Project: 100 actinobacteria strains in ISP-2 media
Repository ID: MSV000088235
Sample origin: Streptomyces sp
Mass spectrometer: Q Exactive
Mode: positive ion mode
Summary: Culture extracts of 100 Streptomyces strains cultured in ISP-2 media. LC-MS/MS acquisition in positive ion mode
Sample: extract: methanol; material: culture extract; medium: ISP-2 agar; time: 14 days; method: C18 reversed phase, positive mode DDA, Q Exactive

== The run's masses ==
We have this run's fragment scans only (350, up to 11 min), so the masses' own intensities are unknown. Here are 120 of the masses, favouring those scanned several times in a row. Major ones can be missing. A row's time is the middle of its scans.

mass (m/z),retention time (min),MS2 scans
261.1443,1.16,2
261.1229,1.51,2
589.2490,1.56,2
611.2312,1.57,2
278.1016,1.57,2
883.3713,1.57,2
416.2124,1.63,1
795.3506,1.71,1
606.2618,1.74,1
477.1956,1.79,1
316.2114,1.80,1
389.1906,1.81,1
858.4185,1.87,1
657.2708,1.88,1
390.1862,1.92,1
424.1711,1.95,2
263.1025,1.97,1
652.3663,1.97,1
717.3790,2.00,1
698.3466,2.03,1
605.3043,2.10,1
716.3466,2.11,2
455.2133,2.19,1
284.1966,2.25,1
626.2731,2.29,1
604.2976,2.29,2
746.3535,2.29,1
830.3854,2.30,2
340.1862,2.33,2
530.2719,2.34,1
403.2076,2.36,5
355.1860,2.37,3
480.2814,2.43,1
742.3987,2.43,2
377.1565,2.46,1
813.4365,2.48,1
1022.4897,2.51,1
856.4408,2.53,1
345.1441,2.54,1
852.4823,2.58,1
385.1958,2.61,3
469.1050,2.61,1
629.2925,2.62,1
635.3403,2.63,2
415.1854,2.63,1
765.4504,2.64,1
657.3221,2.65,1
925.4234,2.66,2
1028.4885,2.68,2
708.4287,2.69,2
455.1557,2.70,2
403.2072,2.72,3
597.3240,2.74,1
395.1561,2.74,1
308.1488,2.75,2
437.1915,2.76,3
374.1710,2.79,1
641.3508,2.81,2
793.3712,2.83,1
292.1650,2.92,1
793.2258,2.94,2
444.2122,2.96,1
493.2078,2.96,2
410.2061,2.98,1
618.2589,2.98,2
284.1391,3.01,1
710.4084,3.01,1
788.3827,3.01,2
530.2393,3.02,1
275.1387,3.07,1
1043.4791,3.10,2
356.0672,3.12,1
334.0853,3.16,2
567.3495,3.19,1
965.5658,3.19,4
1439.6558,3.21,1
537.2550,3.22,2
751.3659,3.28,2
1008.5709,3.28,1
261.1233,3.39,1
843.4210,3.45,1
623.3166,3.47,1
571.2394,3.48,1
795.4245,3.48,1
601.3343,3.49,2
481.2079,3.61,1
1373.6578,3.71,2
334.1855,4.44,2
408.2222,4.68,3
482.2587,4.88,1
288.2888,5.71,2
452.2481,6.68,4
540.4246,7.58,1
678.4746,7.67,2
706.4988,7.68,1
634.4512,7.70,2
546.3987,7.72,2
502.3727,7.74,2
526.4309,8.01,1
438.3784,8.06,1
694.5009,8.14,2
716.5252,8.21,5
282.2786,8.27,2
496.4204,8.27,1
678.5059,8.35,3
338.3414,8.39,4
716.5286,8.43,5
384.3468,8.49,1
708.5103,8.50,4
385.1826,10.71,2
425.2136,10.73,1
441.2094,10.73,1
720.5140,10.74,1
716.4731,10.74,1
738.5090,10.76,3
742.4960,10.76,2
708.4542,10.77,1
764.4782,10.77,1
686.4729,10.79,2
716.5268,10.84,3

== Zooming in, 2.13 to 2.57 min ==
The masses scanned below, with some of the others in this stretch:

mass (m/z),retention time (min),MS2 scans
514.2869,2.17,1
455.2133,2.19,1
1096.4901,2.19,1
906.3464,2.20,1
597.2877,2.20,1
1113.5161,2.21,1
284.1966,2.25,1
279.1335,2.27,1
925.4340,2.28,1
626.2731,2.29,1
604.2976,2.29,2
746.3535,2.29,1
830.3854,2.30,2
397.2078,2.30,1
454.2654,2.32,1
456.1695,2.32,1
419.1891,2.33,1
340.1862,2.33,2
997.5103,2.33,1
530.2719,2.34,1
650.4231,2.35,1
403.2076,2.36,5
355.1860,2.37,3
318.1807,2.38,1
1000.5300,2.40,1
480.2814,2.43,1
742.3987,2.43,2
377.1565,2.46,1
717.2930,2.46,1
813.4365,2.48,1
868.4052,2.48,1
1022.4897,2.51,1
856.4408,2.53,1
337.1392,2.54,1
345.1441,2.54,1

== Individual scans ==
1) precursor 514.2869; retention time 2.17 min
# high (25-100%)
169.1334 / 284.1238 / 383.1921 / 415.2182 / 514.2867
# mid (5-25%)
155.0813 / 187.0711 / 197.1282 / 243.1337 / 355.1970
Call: C23H40N5O8+; most likely C23H39N5O8 as [M+H]+. No structure assigned. (p = 0.94).
Annotated peaks:
m/z 155.0813 C7H11N2O2+
m/z 169.1334 C9H17N2O+
m/z 187.0711 C7H11N2O4+
m/z 197.1282 C10H17N2O2+
m/z 243.1337 C11H19N2O4+
m/z 284.1238 C12H18N3O5+
m/z 355.1970 C16H27N4O5+ (C7H13NO3 lost)
m/z 383.1921 C17H27N4O6+ (C6H13NO2 lost)
m/z 415.2182 C18H31N4O7+ (C5H9NO lost)
m/z 514.2867 precursor

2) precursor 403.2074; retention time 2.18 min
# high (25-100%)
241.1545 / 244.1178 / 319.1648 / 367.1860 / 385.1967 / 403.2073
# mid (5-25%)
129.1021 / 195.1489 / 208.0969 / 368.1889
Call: C18H31N2O8+; most likely C18H30N2O8 as [M+H]+. No structure assigned. (p = 0.91).
Annotated peaks:
m/z 129.1021 C6H13N2O+
m/z 195.1489 C11H19N2O+
m/z 208.0969 C11H14NO3+ (C7H17NO5 lost)
m/z 241.1545 C12H21N2O3+ (C6H10O5 lost)
m/z 244.1178 C11H18NO5+ (C7H13NO3 lost)
m/z 319.1648 C17H23N2O4+
m/z 367.1860 C18H27N2O6+ (2 H2O lost)
m/z 385.1967 C18H29N2O7+ (H2O lost)
m/z 403.2073 precursor

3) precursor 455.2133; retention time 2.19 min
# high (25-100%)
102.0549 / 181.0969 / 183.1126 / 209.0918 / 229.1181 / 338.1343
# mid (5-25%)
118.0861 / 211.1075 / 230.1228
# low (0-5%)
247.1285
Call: Ion formula C20H31N4O8+; adduct and structure open. (p = 0.93).
Annotated peaks:
m/z 102.0549 C4H8NO2+
m/z 118.0861 C5H12NO2+
m/z 181.0969 C9H13N2O2+
m/z 183.1126 C9H15N2O2+
m/z 209.0918 C10H13N2O3+
m/z 211.1075 C10H15N2O3+
m/z 229.1181 C10H17N2O4+
m/z 338.1343 C15H20N3O6+ (C5H11NO2 lost)

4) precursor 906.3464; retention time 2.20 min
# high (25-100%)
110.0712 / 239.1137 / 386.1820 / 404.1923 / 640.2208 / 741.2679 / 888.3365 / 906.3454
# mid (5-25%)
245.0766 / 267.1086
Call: C38H52N9O17+; most likely C38H51N9O17 as [M+H]+. No structure assigned. (p = 0.82).
Annotated peaks:
m/z 110.0712 C5H8N3+
m/z 245.0766 C9H13N2O6+
m/z 888.3365 C38H50N9O16+ (H2O lost)
m/z 906.3454 precursor

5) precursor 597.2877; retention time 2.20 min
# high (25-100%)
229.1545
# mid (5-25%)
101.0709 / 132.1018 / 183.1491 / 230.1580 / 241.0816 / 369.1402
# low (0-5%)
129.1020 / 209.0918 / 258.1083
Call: C26H41N6O10+; most likely C26H40N6O10 as [M+H]+. No structure assigned. (p = 0.95).
Ranked candidates for C26H40N6O10 [M+H]+:
CCC(C)C(NC(=O)C1CCCN1C(=O)C(CCC(N)=O)NC(=O)C(CCC(=O)O)NC(=O)C1CCC(=O)N1)C(=O)O (in silico) 11%
CC(C)CC(NC(=O)C1CCCN1C(=O)C(CCC(N)=O)NC(=O)C(CCC(=O)O)NC(=O)C1CCC(=O)N1)C(=O)O (in silico) 3%
something else 86%
Annotated peaks:
m/z 101.0709 C4H9N2O+
m/z 132.1018 C6H14NO2+
m/z 183.1491 C10H19N2O+
m/z 229.1545 C11H21N2O3+
m/z 241.0816 C10H13N2O5+
m/z 369.1402 C15H21N4O7+

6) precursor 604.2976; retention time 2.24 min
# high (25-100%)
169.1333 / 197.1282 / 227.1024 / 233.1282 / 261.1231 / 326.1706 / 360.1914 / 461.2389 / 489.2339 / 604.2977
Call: Likely beta-casochemotide-1, CC(C)C(NC(=O)C1CCCN1C(=O)C(N)Cc1ccc(O)cc1)C(=O)NC(CCC(=O)O)C(=O)N1CCCC1C(=O)O or a close isomer (C29H41N5O9, [M+H]+). (p = 0.74). Likely class: Polypeptides.
Annotated peaks:
m/z 169.1333 C9H17N2O+
m/z 197.1282 C10H17N2O2+
m/z 227.1024 C10H15N2O4+
m/z 233.1282 C13H17N2O2+
m/z 261.1231 C14H17N2O3+
m/z 326.1706 C15H24N3O5+
m/z 360.1914 C19H26N3O4+
m/z 461.2389 C23H33N4O6+ (C6H9NO3 lost)
m/z 489.2339 C24H33N4O7+ (C5H9NO2 lost)
m/z 604.2977 precursor

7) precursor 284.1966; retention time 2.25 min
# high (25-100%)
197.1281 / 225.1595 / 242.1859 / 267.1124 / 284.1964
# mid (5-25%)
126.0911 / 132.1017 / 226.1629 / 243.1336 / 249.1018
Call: Ion formula C14H26N3O3+; adduct and structure open. A better scan would help confirm this. (p = 0.96).
Ranked candidates for C14H25N3O3 [M+H]+:
CC(=O)NCCCCC1NC(=O)C(CC(C)C)NC1=O (in silico) 12%
something else 88%
Annotated peaks:
m/z 126.0911 C7H12NO+ (C7H14N2O2 lost)
m/z 132.1017 C6H14NO2+ (C8H12N2O lost)
m/z 197.1281 C10H17N2O2+ (C4H9NO lost)
m/z 225.1595 C12H21N2O2+ (C2H5NO lost)
m/z 242.1859 C12H24N3O2+ (C2H2O lost)
m/z 284.1964 precursor

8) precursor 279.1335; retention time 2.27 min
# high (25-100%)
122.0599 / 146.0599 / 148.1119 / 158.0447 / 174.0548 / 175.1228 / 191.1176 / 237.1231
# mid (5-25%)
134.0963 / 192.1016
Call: C14H19N2O4+; most likely C14H18N2O4 as [M+H]+. No structure assigned. (p = 0.80).
Annotated peaks:
m/z 122.0599 C7H8NO+ (C7H11NO3 lost)
m/z 134.0963 C9H12N+ (C5H7NO4 lost)
m/z 146.0599 C9H8NO+ (C5H11NO3 lost)
m/z 148.1119 C10H14N+ (C4H5NO4 lost)
m/z 158.0447 C6H8NO4+ (C8H11N lost)
m/z 174.0548 C10H8NO2+ (C4H11NO2 lost)
m/z 175.1228 C11H15N2+ (C3H4O4 lost)
m/z 191.1176 C11H15N2O+ (C3H4O3 lost)
m/z 192.1016 C11H14NO2+ (C3H5NO2 lost)
m/z 237.1231 C12H17N2O3+ (C2H2O lost)

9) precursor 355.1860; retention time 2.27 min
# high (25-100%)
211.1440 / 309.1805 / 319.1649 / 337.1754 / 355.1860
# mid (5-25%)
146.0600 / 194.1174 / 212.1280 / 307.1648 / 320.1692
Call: Tentatively CC(C)CC1C(=O)N2CCCC2C2(O)OC(C(=O)O)(C(C)C)C(=O)N12 or a related isomer (C17H26N2O6, [M+H]+). (p = 0.50).
Ranked candidates for C17H26N2O6 [M+H]+:
CC(C)CC1C(=O)N2CCCC2C2(O)OC(C(=O)O)(C(C)C)C(=O)N12 27%
something else 73%
Annotated peaks:
m/z 146.0600 C9H8NO+
m/z 194.1174 C11H16NO2+ (C6H11NO4 lost)
m/z 211.1440 C11H19N2O2+ (C6H8O4 lost)
m/z 212.1280 C11H18NO3+ (C6H9NO3 lost)
m/z 307.1648 C16H23N2O4+ (CH4O2 lost)
m/z 309.1805 C16H25N2O4+ (CH2O2 lost)
m/z 319.1649 C17H23N2O4+ (2 H2O lost)
m/z 337.1754 C17H25N2O5+ (H2O lost)
m/z 355.1860 precursor

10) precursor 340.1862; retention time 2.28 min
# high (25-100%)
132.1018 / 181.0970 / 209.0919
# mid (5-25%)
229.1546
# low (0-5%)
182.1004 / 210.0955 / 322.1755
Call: C16H26N3O5+; most likely C16H25N3O5 as [M+H]+. No structure assigned. (p = 0.93).
Ranked candidates for C16H25N3O5 [M+H]+:
CCC(C)C(NC(=O)C1CCCN1C(=O)C1CCC(=O)N1)C(=O)O (in silico) 7%
CC(C)CC(NC(=O)C1CCCN1C(=O)C1CCC(=O)N1)C(=O)O (in silico) 4%
something else 89%
Annotated peaks:
m/z 132.1018 C6H14NO2+
m/z 181.0970 C9H13N2O2+ (C7H13NO3 lost)
m/z 209.0919 C10H13N2O3+ (C6H13NO2 lost)
m/z 229.1546 C11H21N2O3+ (C5H5NO2 lost)

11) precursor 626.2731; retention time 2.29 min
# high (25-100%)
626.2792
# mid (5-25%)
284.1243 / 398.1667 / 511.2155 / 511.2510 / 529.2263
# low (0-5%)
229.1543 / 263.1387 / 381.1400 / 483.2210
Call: Unknown.

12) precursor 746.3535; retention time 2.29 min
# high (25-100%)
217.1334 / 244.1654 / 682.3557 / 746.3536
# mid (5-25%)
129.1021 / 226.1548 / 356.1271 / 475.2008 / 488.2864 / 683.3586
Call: C35H52N7O9S+; most likely C35H51N7O9S as [M+H]+. No structure assigned. (p = 0.96). Likely class: Polypeptides.
Ranked candidates for C35H51N7O9S [M+H]+:
CS(=O)CCC(NC(=O)C1CCC(=O)N1)C(=O)N1CCCC1C(=O)NC(Cc1ccccc1)C(=O)N1CCCC1C(=O)NC(CCCCN)C(=O)O (in silico) 20%
something else 80%
Annotated peaks:
m/z 129.1021 C6H13N2O+
m/z 217.1334 C13H17N2O+
m/z 226.1548 C11H20N3O2+
m/z 244.1654 C11H22N3O3+
m/z 746.3536 precursor

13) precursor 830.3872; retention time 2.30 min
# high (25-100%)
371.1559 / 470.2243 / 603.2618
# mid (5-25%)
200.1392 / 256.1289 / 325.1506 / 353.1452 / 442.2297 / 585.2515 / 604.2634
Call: Ion formula probably C34H56N9O15+. (p = 0.61).
Annotated peaks:
m/z 200.1392 C9H18N3O2+
m/z 256.1289 C11H18N3O4+

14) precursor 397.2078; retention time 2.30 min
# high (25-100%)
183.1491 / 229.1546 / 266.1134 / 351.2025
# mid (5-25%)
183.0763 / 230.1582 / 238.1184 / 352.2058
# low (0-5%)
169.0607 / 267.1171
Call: C18H29N4O6+; most likely C18H28N4O6 as [M+H]+. No structure assigned. (p = 0.96). Likely class: Polypeptides.
Ranked candidates for C18H28N4O6 [M+H]+:
CCC(C)C(NC(=O)C1CCCN1C(=O)CNC(=O)C1CCC(=O)N1)C(=O)O (in silico) 18%
CC(C)CC(NC(=O)C1CCCN1C(=O)CNC(=O)C1CCC(=O)N1)C(=O)O (in silico) 5%
something else 77%
Annotated peaks:
m/z 169.0607 C7H9N2O3+
m/z 183.0763 C8H11N2O3+
m/z 183.1491 C10H19N2O+
m/z 229.1546 C11H21N2O3+ (C7H8N2O3 lost)
m/z 238.1184 C11H16N3O3+ (C7H13NO3 lost)
m/z 266.1134 C12H16N3O4+ (C6H13NO2 lost)
m/z 351.2025 C17H27N4O4+ (CH2O2 lost)

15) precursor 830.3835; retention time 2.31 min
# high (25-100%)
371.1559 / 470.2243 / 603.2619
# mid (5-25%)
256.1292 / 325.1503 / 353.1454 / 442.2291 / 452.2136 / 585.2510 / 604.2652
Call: Ion formula probably C34H56N9O15+. (p = 0.61)

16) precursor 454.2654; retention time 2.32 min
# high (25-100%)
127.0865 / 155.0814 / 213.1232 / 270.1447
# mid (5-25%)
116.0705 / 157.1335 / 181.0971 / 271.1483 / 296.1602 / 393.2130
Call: Ion formula probably C21H36N5O6+. (p = 0.84).
Annotated peaks:
m/z 116.0705 C5H10NO2+
m/z 127.0865 C6H11N2O+
m/z 155.0814 C7H11N2O2+
m/z 157.1335 C8H17N2O+
m/z 181.0971 C9H13N2O2+
m/z 213.1232 C10H17N2O3+
m/z 270.1447 C12H20N3O4+ (C9H16N2O2 lost)
m/z 296.1602 C14H22N3O4+ (C7H14N2O2 lost)
m/z 393.2130 C19H29N4O5+ (C2H7NO lost)

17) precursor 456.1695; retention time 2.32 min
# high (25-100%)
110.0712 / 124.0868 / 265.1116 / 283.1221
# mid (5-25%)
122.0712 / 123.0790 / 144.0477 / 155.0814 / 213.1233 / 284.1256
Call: Low-mass fragments fit 124.0868 C6H10N3+, 122.0712 C6H8N3+, 110.0712 C5H8N3+. Tentative formulas, best first: C22H26N5O4S+, score 0.35.

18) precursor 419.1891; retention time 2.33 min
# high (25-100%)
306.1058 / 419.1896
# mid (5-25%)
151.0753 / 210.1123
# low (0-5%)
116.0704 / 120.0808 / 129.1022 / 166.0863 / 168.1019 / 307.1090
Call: Elutes with scan 14, and the two masses fit one molecule, C18H28N4O6, as [M+H]+ there and [M+Na]+ here. So this ion is probably C18H28N4NaO6+.
Annotated peaks:
m/z 120.0808 C8H10N+
m/z 129.1022 C6H13N2O+
m/z 151.0753 C9H11O2+
m/z 166.0863 C9H12NO2+
m/z 168.1019 C9H14NO2+
m/z 210.1123 C11H16NO3+
m/z 306.1058 C12H17N3NaO5+ (C6H11NO lost)
m/z 419.1896 precursor

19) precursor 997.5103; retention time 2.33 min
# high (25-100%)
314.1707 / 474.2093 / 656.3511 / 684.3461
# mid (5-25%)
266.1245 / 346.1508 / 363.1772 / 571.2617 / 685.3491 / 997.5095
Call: C46H69N12O13+; most likely C46H68N12O13 as [M+H]+. No structure assigned. (p = 0.73).
Ranked candidates for C46H68N12O13 [M+H]+:
CC(C)CC(NC(=O)C1CCCN1C(=O)C(CCC(N)=O)NC(=O)C(Cc1cnc[nH]1)NC(=O)C1CCCN1C(=O)C1CCC(=O)N1)C(=O)N1CCCC1C(=O)N1CCCC1C(=O)NC(C(=O)O)C(C)O (in silico) 8%
CCC(C)C(NC(=O)C1CCCN1C(=O)C(CCC(N)=O)NC(=O)C(Cc1cnc[nH]1)NC(=O)C1CCCN1C(=O)C1CCC(=O)N1)C(=O)N1CCCC1C(=O)N1CCCC1C(=O)NC(C(=O)O)C(C)O (in silico) 3%
something else 89%

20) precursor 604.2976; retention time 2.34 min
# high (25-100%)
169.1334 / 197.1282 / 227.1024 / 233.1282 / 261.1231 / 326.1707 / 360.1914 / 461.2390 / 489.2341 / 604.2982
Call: Likely beta-casochemotide-1, CC(C)C(NC(=O)C1CCCN1C(=O)C(N)Cc1ccc(O)cc1)C(=O)NC(CCC(=O)O)C(=O)N1CCCC1C(=O)O or a close isomer (C29H41N5O9, [M+H]+). (p = 0.74). Likely class: Polypeptides.
Annotated peaks:
m/z 169.1334 C9H17N2O+
m/z 197.1282 C10H17N2O2+
m/z 227.1024 C10H15N2O4+
m/z 233.1282 C13H17N2O2+
m/z 261.1231 C14H17N2O3+
m/z 326.1707 C15H24N3O5+
m/z 360.1914 C19H26N3O4+
m/z 461.2390 C23H33N4O6+ (C6H9NO3 lost)
m/z 489.2341 C24H33N4O7+ (C5H9NO2 lost)
m/z 604.2982 precursor

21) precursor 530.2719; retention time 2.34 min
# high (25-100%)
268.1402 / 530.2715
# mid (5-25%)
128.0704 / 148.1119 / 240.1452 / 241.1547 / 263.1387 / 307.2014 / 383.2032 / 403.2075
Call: C25H36N7O6+; most likely C25H35N7O6 as [M+H]+. No structure assigned. (p = 0.72).
Ranked candidates for C25H35N7O6 [M+H]+:
N=C(N)NCCCC(NC(=O)C1CCC(=O)N1)C(=O)N1CCCC1C(=O)NC(Cc1ccccc1)C(=O)O (in silico) 18%
something else 82%
Annotated peaks:
m/z 128.0704 C6H10NO2+
m/z 148.1119 C10H14N+
m/z 241.1547 C12H21N2O3+
m/z 263.1387 C14H19N2O3+
m/z 268.1402 C11H18N5O3+
m/z 307.2014 C17H27N2O3+
m/z 383.2032 C16H27N6O5+ (C9H9NO lost)
m/z 403.2075 C19H27N6O4+ (C6H9NO2 lost)
m/z 530.2715 precursor

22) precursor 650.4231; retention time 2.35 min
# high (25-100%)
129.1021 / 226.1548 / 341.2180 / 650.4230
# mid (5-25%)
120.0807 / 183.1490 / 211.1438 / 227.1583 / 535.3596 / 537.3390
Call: C32H56N7O7+; most likely C32H55N7O7 as [M+H]+. No structure assigned. (p = 1.00).
Annotated peaks:
m/z 120.0807 C8H10N+
m/z 129.1021 C6H13N2O+
m/z 183.1490 C10H19N2O+
m/z 211.1438 C11H19N2O2+
m/z 226.1548 C11H20N3O2+
m/z 341.2180 C16H29N4O4+
m/z 535.3596 C27H47N6O5+ (C5H9NO2 lost)
m/z 537.3390 C26H45N6O6+ (C6H11NO lost)
m/z 650.4230 precursor

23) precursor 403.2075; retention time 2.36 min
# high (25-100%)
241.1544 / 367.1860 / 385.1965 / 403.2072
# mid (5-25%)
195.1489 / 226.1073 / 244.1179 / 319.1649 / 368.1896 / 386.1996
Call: C18H31N2O8+; most likely C18H30N2O8 as [M+H]+. No structure assigned. (p = 0.90). Likely class: Carboxylic acids and derivatives.
Annotated peaks:
m/z 195.1489 C11H19N2O+
m/z 226.1073 C11H16NO4+ (C7H15NO4 lost)
m/z 241.1544 C12H21N2O3+ (C6H10O5 lost)
m/z 244.1179 C11H18NO5+ (C7H13NO3 lost)
m/z 319.1649 C17H23N2O4+
m/z 367.1860 C18H27N2O6+ (2 H2O lost)
m/z 385.1965 C18H29N2O7+ (H2O lost)
m/z 403.2072 precursor

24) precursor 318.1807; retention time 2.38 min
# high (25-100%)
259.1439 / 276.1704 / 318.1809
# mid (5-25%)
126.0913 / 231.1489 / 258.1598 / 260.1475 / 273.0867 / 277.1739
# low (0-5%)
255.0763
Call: C17H24N3O3+; most likely C17H23N3O3 as [M+H]+. No structure assigned. (p = 0.98).
Ranked candidates for C17H23N3O3 [M+H]+:
CC(=O)NCCCCC1NC(=O)C(Cc2ccccc2)NC1=O (in silico) 17%
something else 83%
Annotated peaks:
m/z 126.0913 C7H12NO+ (C10H12N2O2 lost)
m/z 231.1489 C14H19N2O+ (C3H5NO2 lost)
m/z 258.1598 C15H20N3O+ (C2H4O2 lost)
m/z 259.1439 C15H19N2O2+ (C2H5NO lost)
m/z 276.1704 C15H22N3O2+ (C2H2O lost)
m/z 318.1809 precursor

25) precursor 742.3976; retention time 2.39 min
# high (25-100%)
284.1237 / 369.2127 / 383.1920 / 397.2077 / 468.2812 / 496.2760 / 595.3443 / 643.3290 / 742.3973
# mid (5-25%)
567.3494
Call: Tentatively CCC(C)C(NC(=O)C(CCC(=O)O)NC(=O)CNC(=O)C1CCCN1C(=O)C(N)C(C)C)C(=O)NC(C(=O)NC(CCC(=O)O)C(=O)O)C(C)C or a related isomer (C33H55N7O12, [M+H]+). (p = 0.53).
Annotated peaks:
m/z 284.1237 C12H18N3O5+
m/z 643.3290 C28H47N6O11+ (C5H9NO lost)
m/z 742.3973 precursor

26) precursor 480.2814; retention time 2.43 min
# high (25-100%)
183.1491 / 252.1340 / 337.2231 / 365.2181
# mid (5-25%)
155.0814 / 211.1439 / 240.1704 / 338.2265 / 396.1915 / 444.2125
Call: Tentatively CCC(C)C(NC(=O)C1CCCN1C(=O)CNC(=O)C1CCCN1)C(=O)N1CCCC1C(=O)O or a related isomer (C23H37N5O6, [M+H]+). (p = 0.52).
Ranked candidates for C23H37N5O6 [M+H]+:
CCC(C)C(NC(=O)C1CCCN1C(=O)CNC(=O)C1CCCN1)C(=O)N1CCCC1C(=O)O 41%
CC(C)CC(NC(=O)C1CCCN1C(=O)CNC(=O)C1CCCN1)C(=O)N1CCCC1C(=O)O (in silico) 4%
something else 55%
Annotated peaks:
m/z 155.0814 C7H11N2O2+
m/z 183.1491 C10H19N2O+
m/z 211.1439 C11H19N2O2+
m/z 240.1704 C12H22N3O2+
m/z 252.1340 C12H18N3O3+
m/z 337.2231 C17H29N4O3+ (C6H9NO3 lost)
m/z 365.2181 C18H29N4O4+ (C5H9NO2 lost)

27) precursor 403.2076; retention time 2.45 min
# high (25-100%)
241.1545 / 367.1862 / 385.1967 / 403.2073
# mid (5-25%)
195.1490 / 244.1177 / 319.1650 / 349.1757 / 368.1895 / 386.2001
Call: C18H31N2O8+; most likely C18H30N2O8 as [M+H]+. No structure assigned. (p = 0.88). Likely class: Carboxylic acids and derivatives.
Annotated peaks:
m/z 195.1490 C11H19N2O+
m/z 241.1545 C12H21N2O3+ (C6H10O5 lost)
m/z 244.1177 C11H18NO5+ (C7H13NO3 lost)
m/z 319.1650 C17H23N2O4+
m/z 349.1757 C18H25N2O5+ (3 H2O lost)
m/z 367.1862 C18H27N2O6+ (2 H2O lost)
m/z 385.1967 C18H29N2O7+ (H2O lost)
m/z 403.2073 precursor

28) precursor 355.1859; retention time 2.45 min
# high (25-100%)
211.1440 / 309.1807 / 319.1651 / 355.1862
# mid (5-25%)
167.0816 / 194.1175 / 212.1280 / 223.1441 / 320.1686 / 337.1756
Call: Tentatively CC(C)CC1C(=O)N2CCCC2C2(O)OC(C(=O)O)(C(C)C)C(=O)N12 or a related isomer (C17H26N2O6, [M+H]+). (p = 0.50).
Ranked candidates for C17H26N2O6 [M+H]+:
CC(C)CC1C(=O)N2CCCC2C2(O)OC(C(=O)O)(C(C)C)C(=O)N12 27%
something else 73%
Annotated peaks:
m/z 167.0816 C8H11N2O2+ (C9H16O4 lost)
m/z 194.1175 C11H16NO2+ (C6H11NO4 lost)
m/z 211.1440 C11H19N2O2+ (C6H8O4 lost)
m/z 212.1280 C11H18NO3+ (C6H9NO3 lost)
m/z 223.1441 C12H19N2O2+ (C5H8O4 lost)
m/z 309.1807 C16H25N2O4+ (CH2O2 lost)
m/z 319.1651 C17H23N2O4+ (2 H2O lost)
m/z 337.1756 C17H25N2O5+ (H2O lost)
m/z 355.1862 precursor

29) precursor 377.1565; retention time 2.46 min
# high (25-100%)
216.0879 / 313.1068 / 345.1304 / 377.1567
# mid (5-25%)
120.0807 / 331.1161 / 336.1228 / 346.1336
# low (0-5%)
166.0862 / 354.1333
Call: Ion formula probably C16H21N6O5+. (p = 0.61).
Ranked candidates for C16H20N6O5 [M+H]+:
COC(=O)NC(CCc1c(C)nc2n(C)c3nc[nH]c3c(=O)n12)C(=O)OC 49%
something else 51%
Annotated peaks:
m/z 120.0807 C8H10N+
m/z 166.0862 C9H12NO2+
m/z 216.0879 C10H10N5O+ (C6H11NO4 lost)
m/z 345.1304 C15H17N6O4+ (CH4O lost)
m/z 377.1567 precursor

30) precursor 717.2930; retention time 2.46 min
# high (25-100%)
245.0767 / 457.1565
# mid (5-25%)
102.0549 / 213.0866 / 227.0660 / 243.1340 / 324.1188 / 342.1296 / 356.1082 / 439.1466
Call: C29H45N6O15+; most likely C29H44N6O15 as [M+H]+. No structure assigned. (p = 0.82).
Annotated peaks:
m/z 102.0549 C4H8NO2+
m/z 213.0866 C9H13N2O4+
m/z 227.0660 C9H11N2O5+
m/z 245.0767 C9H13N2O6+
m/z 324.1188 C14H18N3O6+

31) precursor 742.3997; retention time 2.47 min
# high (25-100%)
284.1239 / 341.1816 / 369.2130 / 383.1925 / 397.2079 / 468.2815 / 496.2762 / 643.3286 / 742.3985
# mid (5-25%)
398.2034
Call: Tentatively CCC(C)C(NC(=O)C(CCC(=O)O)NC(=O)CNC(=O)C1CCCN1C(=O)C(N)C(C)C)C(=O)NC(C(=O)NC(CCC(=O)O)C(=O)O)C(C)C or a related isomer (C33H55N7O12, [M+H]+). (p = 0.60).
Annotated peaks:
m/z 643.3286 C28H47N6O11+ (C5H9NO lost)
m/z 742.3985 precursor

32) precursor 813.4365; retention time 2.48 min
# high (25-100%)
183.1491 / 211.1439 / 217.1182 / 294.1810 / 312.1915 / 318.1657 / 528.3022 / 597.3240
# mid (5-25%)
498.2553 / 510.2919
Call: C36H61N8O13+; most likely C36H60N8O13 as [M+H]+. No structure assigned. (p = 0.93).
Annotated peaks:
m/z 183.1491 C10H19N2O+
m/z 211.1439 C11H19N2O2+
m/z 217.1182 C9H17N2O4+
m/z 294.1810 C15H24N3O3+

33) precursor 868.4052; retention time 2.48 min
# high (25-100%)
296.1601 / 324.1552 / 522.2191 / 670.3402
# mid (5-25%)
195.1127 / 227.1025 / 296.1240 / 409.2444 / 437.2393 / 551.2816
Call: Ion formula probably C37H58N9O15+. A better scan would help confirm this. (p = 0.77).
Annotated peaks:
m/z 195.1127 C10H15N2O2+
m/z 227.1025 C10H15N2O4+
m/z 296.1601 C14H22N3O4+

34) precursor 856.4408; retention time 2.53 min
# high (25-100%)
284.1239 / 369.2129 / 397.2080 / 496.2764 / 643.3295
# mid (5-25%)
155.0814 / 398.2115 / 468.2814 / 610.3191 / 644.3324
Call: C37H62N9O14+; most likely C37H61N9O14 as [M+H]+. No structure assigned. (p = 0.84). Likely class: Carboxylic acids and derivatives.
Ranked candidates for C37H61N9O14 [M+H]+:
CCC(C)C(NC(=O)C(CCC(=O)O)NC(=O)CNC(=O)C1CCCN1C(=O)C(NC(=O)C(N)CC(N)=O)C(C)C)C(=O)NC(C(=O)NC(CCC(=O)O)C(=O)O)C(C)C (in silico) 7%
CC(C)CC(NC(=O)C(CCC(=O)O)NC(=O)CNC(=O)C1CCCN1C(=O)C(NC(=O)C(N)CC(N)=O)C(C)C)C(=O)NC(C(=O)NC(CCC(=O)O)C(=O)O)C(C)C (in silico) 4%
something else 89%
Annotated peaks:
m/z 155.0814 C7H11N2O2+

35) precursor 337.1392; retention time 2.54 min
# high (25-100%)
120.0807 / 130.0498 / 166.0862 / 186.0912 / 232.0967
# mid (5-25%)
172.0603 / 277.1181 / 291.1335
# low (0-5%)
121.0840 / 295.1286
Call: C16H21N2O6+; most likely C16H20N2O6 as [M+H]+. No structure assigned. (p = 0.97). Likely class: Carboxylic acids and derivatives.
Ranked candidates for C16H20N2O6 [M+H]+:
CC(=O)NC(CCC(=O)NC(Cc1ccccc1)C(=O)O)C(=O)O (in silico) 19%
something else 81%
Annotated peaks:
m/z 120.0807 C8H10N+
m/z 130.0498 C5H8NO3+
m/z 166.0862 C9H12NO2+ (C7H9NO4 lost)
m/z 172.0603 C7H10NO4+ (C9H11NO2 lost)
m/z 186.0912 C12H12NO+ (C4H9NO5 lost)
m/z 232.0967 C13H14NO3+ (C3H7NO3 lost)
m/z 277.1181 C14H17N2O4+ (C2H4O2 lost)
m/z 291.1335 C15H19N2O4+ (CH2O2 lost)

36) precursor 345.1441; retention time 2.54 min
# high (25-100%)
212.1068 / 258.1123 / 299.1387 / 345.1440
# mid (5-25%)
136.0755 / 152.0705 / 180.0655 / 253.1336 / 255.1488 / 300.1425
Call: C18H21N2O5+; most likely C18H20N2O5 as [M+H]+. No structure assigned. (p = 0.93). Likely class: Carboxylic acids and derivatives.
Ranked candidates for C18H20N2O5 [M+H]+:
NC(Cc1ccc(O)c(O)c1)C(=O)NC(Cc1ccccc1)C(=O)O 19%
NC(Cc1ccccc1)C(=O)NC(Cc1ccc(O)c(O)c1)C(=O)O 14%
something else 67%
Annotated peaks:
m/z 136.0755 C8H10NO+
m/z 152.0705 C8H10NO2+ (C10H11NO3 lost)
m/z 180.0655 C9H10NO3+ (C9H11NO2 lost)
m/z 212.1068 C14H14NO+ (C4H7NO4 lost)
m/z 253.1336 C16H17N2O+ (C2H4O4 lost)
m/z 255.1488 C16H19N2O+ (C2H2O4 lost)
m/z 258.1123 C15H16NO3+ (C3H5NO2 lost)
m/z 299.1387 C17H19N2O3+ (CH2O2 lost)
m/z 345.1440 precursor

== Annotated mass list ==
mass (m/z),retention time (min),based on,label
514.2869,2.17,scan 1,probably C23H39N5O8 [M+H]+
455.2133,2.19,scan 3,C20H31N4O8+
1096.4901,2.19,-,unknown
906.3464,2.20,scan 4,probably C38H51N9O17 [M+H]+
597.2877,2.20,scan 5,probably C26H40N6O10 [M+H]+
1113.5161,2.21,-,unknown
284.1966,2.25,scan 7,probably C14H26N3O3+
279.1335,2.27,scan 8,probably C14H18N2O4 [M+H]+
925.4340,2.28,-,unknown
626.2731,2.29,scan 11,unknown
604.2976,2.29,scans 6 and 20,"likely beta-casochemotide-1 or an isomer, C29H41N5O9 [M+H]+"
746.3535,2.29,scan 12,probably C35H51N7O9S [M+H]+
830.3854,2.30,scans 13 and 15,tentatively C34H56N9O15+
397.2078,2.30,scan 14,probably C18H28N4O6 [M+H]+
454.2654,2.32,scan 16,tentatively C21H36N5O6+
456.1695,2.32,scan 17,unknown
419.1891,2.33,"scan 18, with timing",probably [M+Na]+ of the molecule that gives 397.2078 (C18H28N4O6)
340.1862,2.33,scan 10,probably C16H25N3O5 [M+H]+
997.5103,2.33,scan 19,probably C46H68N12O13 [M+H]+
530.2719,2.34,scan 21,probably C25H35N7O6 [M+H]+
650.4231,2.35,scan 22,probably C32H55N7O7 [M+H]+
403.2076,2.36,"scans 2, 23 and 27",probably C18H30N2O8 [M+H]+
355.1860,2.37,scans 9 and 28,"tentatively CC(C)CC1C(=O)N2CCCC2C2(O)OC(C(=O)O)(C(C)C)C(=O)N12 or an isomer, C17H26N2O6 [M+H]+"
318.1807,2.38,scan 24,probably C17H23N3O3 [M+H]+
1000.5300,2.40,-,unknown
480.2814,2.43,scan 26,"tentatively CCC(C)C(NC(=O)C1CCCN1C(=O)CNC(=O)C1CCCN1)C(=O)N1CCCC1C(=O)O or an isomer, C23H37N5O6 [M+H]+"
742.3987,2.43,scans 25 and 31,"tentatively CCC(C)C(NC(=O)C(CCC(=O)O)NC(=O)CNC(=O)C1CCCN1C(=O)C(N)C(C)C)C(=O)NC(C(=O)NC(CCC(=O)O)C(=O)O)C(C)C or an isomer, C33H55N7O12 [M+H]+"
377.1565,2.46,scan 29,tentatively C16H21N6O5+
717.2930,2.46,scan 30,probably C29H44N6O15 [M+H]+
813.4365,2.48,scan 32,probably C36H60N8O13 [M+H]+
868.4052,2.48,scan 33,tentatively C37H58N9O15+
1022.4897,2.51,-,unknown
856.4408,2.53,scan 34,probably C37H61N9O14 [M+H]+
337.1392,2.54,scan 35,probably C16H20N2O6 [M+H]+
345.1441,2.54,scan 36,probably C18H20N2O5 [M+H]+

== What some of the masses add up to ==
- At 2.30 min, 2 masses probably come from one molecule, C18H28N4O6: 397.2078 [M+H]+ and 419.1891 [M+Na]+.